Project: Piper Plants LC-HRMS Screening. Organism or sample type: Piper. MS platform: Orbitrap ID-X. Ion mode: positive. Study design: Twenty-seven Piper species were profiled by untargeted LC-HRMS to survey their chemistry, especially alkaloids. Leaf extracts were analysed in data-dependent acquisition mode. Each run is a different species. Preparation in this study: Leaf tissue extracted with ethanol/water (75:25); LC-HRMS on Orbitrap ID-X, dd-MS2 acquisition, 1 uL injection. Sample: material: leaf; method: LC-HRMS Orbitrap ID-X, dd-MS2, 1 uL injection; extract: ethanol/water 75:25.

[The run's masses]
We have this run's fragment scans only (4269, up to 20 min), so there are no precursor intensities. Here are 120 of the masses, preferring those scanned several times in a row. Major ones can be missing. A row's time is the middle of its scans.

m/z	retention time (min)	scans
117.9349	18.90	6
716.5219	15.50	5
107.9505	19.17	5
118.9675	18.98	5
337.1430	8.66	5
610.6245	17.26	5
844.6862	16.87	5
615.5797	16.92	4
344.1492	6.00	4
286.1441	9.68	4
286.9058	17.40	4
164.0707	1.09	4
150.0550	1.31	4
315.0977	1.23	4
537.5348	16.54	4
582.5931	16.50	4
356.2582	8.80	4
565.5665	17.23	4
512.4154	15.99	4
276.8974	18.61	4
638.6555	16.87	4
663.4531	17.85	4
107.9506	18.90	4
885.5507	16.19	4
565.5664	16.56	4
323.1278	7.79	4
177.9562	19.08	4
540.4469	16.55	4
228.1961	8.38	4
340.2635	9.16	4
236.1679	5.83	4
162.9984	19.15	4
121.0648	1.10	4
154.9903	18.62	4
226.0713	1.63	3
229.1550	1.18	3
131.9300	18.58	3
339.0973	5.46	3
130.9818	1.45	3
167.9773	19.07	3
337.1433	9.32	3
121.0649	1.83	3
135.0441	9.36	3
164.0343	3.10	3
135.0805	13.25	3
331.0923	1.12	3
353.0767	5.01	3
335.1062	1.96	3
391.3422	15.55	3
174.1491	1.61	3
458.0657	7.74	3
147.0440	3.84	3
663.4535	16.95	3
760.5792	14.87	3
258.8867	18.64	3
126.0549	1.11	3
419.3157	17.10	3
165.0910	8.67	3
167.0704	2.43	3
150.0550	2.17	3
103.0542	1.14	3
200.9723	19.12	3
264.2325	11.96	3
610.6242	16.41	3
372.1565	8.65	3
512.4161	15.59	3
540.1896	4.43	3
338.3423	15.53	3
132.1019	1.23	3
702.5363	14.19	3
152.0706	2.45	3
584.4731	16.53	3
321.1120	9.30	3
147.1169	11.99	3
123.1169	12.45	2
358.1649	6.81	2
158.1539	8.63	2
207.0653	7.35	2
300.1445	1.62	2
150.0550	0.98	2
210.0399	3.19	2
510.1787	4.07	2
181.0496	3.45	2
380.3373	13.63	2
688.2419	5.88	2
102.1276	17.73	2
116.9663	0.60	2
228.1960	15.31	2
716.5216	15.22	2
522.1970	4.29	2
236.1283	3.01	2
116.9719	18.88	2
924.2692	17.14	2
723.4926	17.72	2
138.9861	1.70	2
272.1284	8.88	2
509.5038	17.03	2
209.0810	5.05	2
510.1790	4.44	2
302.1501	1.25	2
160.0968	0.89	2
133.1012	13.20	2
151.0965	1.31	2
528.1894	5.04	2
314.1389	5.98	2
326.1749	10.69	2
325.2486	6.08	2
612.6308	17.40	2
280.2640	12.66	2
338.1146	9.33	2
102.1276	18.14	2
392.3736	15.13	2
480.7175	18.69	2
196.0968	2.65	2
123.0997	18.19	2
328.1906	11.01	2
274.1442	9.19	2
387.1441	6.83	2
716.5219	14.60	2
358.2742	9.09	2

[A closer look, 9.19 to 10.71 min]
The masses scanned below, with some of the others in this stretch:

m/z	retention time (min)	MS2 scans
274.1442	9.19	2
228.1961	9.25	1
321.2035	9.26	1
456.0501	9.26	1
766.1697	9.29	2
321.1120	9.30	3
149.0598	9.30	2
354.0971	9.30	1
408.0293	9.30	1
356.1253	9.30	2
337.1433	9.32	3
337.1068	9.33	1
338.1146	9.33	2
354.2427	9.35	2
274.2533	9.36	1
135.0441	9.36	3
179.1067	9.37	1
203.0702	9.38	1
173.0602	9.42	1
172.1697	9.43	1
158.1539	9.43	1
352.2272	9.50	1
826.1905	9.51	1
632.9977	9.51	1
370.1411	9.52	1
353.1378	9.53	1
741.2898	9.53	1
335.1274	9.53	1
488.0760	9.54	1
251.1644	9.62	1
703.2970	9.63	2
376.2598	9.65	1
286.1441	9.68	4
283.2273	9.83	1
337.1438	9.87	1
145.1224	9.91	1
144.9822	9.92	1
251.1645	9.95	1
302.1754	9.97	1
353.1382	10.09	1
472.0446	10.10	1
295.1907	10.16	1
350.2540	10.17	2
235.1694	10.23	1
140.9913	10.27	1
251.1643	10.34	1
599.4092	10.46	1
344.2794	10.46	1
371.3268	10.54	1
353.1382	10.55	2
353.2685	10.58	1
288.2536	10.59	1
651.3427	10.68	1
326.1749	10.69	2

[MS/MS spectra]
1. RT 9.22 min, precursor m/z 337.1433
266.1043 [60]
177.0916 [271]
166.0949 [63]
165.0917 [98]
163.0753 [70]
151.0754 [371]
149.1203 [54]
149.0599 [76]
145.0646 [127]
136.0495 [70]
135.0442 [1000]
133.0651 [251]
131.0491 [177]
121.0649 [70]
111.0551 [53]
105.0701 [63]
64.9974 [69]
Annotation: The ion is C21H21O4+.

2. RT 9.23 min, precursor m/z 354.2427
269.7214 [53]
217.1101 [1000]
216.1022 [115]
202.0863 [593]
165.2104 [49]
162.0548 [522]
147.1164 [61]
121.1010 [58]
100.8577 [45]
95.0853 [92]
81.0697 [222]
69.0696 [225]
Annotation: The ion is C23H32NO2+.

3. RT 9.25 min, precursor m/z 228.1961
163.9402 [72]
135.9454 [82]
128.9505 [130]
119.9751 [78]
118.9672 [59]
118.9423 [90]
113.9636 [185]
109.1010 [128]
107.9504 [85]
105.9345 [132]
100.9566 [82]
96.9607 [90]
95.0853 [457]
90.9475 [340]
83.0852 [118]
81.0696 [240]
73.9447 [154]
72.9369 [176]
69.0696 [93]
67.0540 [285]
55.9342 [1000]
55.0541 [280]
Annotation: Best ion formula, uncertain: C13H26NO2+. Some main peaks are unassigned, so the spectrum may be mixed.

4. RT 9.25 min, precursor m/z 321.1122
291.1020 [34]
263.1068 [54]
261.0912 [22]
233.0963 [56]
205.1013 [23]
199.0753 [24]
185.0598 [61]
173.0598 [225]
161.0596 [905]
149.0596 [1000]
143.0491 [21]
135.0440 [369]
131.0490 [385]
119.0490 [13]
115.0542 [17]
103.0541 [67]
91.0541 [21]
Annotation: The ion is C20H17O4+.

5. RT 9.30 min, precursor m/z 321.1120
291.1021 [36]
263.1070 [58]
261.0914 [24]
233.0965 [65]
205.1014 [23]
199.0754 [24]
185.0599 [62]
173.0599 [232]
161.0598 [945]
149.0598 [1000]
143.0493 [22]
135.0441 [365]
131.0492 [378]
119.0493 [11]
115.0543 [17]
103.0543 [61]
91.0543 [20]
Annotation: The ion is C20H17O4+.

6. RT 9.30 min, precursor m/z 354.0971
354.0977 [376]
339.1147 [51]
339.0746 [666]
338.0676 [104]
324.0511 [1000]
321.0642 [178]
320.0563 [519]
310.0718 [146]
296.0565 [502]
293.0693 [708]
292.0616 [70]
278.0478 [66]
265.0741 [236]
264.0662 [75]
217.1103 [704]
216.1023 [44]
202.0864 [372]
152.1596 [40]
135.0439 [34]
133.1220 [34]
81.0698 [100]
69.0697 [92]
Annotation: Ion C19H16NO6+, likely [M+H]+ of C19H15NO6; structure open.

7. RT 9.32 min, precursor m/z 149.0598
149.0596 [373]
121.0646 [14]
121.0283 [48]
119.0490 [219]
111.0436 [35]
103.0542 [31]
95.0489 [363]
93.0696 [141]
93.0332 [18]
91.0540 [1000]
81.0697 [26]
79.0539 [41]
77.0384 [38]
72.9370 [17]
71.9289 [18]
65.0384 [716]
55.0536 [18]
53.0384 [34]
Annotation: The ion is C9H9O2+.

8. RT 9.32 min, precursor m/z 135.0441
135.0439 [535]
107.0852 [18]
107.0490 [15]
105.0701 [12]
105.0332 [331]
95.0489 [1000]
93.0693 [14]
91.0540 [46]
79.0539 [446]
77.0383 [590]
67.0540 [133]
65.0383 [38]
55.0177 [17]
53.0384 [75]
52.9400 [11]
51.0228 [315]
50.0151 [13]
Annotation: The ion is C8H7O2+. Possibly formed in the source.

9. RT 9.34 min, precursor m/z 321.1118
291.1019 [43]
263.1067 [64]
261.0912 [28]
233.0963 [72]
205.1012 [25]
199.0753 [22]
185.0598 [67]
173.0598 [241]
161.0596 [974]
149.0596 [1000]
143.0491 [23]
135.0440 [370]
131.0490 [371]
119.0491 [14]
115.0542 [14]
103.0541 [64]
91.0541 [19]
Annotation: The ion is C20H17O4+.

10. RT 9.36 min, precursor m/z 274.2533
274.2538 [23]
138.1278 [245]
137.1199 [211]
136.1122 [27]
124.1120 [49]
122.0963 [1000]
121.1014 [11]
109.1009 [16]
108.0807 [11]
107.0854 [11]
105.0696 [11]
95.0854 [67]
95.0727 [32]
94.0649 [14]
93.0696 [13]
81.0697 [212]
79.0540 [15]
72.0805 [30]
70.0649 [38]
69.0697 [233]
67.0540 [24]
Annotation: Ion C19H32N+, likely [M+H]+ of C19H31N; structure open.

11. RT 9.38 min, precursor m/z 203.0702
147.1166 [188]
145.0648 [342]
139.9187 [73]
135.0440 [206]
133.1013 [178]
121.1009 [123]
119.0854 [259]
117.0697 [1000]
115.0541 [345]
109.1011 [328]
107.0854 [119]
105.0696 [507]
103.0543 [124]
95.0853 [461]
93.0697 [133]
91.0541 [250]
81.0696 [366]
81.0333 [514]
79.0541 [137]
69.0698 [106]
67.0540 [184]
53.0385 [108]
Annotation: The ion is C12H11O3+.
Chance of each structure for C12H10O3 [M+H]+:
  5-(1,3-benzodioxol-5-yl)penta-2,4-dienal, O=CC=CC=Cc1ccc2c(c1)OCO2, p=20%
  none of these, p=80%

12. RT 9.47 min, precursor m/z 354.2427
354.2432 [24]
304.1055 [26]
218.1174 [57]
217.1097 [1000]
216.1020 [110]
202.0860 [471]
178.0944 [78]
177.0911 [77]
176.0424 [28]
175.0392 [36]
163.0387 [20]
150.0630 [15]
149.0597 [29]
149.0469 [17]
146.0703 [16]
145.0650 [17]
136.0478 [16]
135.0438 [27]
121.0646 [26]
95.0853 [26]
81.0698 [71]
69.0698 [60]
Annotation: The ion is C23H32NO2+.

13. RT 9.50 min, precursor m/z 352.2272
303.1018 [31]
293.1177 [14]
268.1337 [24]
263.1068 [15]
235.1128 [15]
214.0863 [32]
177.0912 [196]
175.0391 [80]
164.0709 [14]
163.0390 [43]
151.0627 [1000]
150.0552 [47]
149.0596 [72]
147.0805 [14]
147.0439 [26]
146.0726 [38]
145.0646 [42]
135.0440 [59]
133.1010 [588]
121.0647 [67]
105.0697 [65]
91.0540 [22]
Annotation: Best ion formula, uncertain: C23H30NO2+.

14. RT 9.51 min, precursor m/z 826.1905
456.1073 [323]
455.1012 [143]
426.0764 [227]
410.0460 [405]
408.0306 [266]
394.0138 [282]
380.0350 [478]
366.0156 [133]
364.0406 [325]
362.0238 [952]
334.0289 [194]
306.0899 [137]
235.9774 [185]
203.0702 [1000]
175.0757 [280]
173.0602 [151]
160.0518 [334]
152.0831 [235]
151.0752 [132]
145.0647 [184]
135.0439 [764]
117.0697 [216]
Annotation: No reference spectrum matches. No formula scored well. Small ions: 151.0752 C9H11O2+, 117.0697 C9H9+.

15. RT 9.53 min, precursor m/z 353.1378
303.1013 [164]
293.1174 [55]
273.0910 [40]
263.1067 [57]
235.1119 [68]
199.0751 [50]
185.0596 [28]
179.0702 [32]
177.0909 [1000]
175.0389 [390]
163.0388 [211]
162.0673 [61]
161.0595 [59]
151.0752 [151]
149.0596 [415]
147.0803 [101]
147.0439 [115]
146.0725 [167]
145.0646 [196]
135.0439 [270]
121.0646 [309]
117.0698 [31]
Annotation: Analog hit: arctigenin | COc1cc(CC2C(=O)OCC2Cc2ccc(OC)c(OC)c2)ccc1O | [M+H-H2O]+ | delta -2.0157 | -H2. Ion formula C21H21O5+.

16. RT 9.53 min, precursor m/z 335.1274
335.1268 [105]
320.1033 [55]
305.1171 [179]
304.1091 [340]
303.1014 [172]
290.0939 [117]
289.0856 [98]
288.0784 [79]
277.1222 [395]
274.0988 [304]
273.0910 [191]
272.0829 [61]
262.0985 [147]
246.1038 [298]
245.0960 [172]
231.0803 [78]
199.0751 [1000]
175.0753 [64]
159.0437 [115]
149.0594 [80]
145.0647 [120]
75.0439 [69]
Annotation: The ion is C21H19O4+.

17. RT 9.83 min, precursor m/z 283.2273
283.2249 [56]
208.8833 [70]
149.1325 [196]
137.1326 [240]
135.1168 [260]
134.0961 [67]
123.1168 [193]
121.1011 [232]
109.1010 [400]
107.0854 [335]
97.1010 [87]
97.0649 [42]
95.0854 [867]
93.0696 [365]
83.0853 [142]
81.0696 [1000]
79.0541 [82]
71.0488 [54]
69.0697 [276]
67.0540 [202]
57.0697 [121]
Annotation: The ion is C17H31O3+.

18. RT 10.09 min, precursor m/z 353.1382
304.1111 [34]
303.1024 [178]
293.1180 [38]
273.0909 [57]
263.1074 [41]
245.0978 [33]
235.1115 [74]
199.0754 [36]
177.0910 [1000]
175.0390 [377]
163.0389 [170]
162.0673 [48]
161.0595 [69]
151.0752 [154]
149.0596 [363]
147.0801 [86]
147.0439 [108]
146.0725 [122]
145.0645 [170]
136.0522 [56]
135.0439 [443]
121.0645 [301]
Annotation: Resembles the [M+H-H2O]+ spectrum of arctigenin (COc1cc(CC2C(=O)OCC2Cc2ccc(OC)c(OC)c2)ccc1O, m/z 355.1540); the precursor differs by -H2. Ion formula C21H21O5+. The scaffold is a hypothesis.

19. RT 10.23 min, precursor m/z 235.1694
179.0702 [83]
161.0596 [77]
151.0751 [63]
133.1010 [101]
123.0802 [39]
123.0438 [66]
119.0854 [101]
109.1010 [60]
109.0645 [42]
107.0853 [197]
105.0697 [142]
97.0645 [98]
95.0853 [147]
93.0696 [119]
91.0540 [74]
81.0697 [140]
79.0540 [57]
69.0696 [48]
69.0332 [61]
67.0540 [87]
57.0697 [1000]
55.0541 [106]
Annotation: Ion C15H23O2+, likely [M+H]+ of C15H22O2; structure open.

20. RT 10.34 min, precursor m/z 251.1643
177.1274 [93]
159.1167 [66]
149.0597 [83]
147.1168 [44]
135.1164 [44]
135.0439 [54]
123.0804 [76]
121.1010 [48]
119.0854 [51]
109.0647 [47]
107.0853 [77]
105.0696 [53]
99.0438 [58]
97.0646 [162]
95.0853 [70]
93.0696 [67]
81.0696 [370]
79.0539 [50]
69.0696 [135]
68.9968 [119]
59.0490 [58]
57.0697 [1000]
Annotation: The ion is C15H23O3+.

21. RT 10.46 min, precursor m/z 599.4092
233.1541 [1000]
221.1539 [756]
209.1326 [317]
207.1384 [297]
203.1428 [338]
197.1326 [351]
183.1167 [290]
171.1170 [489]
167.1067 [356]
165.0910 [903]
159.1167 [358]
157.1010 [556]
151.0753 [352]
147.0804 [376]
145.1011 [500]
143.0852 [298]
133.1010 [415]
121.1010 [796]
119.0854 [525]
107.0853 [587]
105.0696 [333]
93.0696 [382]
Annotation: The ion is C40H55O4+.

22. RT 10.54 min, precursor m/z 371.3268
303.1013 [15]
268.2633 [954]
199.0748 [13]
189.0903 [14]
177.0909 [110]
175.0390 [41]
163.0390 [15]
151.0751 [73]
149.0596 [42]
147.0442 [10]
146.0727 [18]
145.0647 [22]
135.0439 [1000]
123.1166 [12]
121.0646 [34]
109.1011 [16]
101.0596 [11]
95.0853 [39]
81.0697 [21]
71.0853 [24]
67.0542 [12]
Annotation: The ion is C21H43N2O3+.

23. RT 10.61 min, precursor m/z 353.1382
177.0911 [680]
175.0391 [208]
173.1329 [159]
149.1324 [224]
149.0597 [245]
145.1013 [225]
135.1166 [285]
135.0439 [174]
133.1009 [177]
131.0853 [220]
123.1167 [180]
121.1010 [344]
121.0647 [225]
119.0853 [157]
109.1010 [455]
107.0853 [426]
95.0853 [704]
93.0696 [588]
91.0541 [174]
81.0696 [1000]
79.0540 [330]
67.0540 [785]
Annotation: Best ion formula, uncertain: C21H21O5+.

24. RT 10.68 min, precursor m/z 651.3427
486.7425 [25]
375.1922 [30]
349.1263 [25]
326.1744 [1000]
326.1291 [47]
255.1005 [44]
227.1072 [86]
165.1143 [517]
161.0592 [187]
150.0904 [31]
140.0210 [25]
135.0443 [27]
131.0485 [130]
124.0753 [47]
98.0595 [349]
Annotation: The ion is C40H47N2O6+.

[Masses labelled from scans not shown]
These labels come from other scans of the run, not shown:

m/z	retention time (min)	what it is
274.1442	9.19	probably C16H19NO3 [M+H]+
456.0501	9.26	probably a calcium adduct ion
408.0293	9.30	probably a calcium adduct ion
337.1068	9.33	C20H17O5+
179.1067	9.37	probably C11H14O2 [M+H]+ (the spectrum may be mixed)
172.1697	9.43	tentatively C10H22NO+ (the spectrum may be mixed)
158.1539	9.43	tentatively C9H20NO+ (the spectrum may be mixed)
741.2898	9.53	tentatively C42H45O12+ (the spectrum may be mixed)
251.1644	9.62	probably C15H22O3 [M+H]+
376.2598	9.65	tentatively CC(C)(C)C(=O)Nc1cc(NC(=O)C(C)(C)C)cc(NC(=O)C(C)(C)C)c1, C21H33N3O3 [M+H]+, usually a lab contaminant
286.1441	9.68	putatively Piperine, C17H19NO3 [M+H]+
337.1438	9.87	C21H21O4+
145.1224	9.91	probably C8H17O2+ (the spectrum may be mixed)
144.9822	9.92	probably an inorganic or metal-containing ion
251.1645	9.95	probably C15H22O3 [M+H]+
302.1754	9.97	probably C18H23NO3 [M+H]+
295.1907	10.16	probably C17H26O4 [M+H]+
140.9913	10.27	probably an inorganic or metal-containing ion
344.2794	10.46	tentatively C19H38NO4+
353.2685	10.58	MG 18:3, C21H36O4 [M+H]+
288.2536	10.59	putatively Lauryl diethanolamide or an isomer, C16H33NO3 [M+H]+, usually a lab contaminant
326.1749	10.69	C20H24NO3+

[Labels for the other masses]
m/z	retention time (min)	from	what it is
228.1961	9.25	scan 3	tentatively C13H26NO2+ (the spectrum may be mixed)
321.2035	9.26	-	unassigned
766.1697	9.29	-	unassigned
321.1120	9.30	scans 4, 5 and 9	C20H17O4+
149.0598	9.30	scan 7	C9H9O2+
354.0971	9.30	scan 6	probably C19H15NO6 [M+H]+
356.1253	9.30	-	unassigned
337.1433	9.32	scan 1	C21H21O4+
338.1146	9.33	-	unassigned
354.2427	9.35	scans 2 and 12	C23H32NO2+
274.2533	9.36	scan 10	probably C19H31N [M+H]+
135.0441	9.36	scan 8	C8H7O2+
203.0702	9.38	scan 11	C12H11O3+
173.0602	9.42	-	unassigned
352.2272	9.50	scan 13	tentatively C23H30NO2+
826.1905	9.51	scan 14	unassigned
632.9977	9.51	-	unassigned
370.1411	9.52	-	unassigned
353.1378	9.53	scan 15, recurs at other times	C21H21O5+ (perhaps background, or a peak's tail)
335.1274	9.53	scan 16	C21H19O4+
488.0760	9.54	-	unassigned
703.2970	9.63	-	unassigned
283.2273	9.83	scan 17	C17H31O3+
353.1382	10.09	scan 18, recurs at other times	C21H21O5+ (perhaps background, or a peak's tail)
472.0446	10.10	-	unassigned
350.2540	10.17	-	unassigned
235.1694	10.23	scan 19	probably C15H22O2 [M+H]+
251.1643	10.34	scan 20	C15H23O3+
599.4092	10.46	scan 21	C40H55O4+
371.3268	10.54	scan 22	C21H43N2O3+
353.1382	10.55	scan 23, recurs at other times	tentatively C21H21O5+ (perhaps background, or a peak's tail)
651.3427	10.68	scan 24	C40H47N2O6+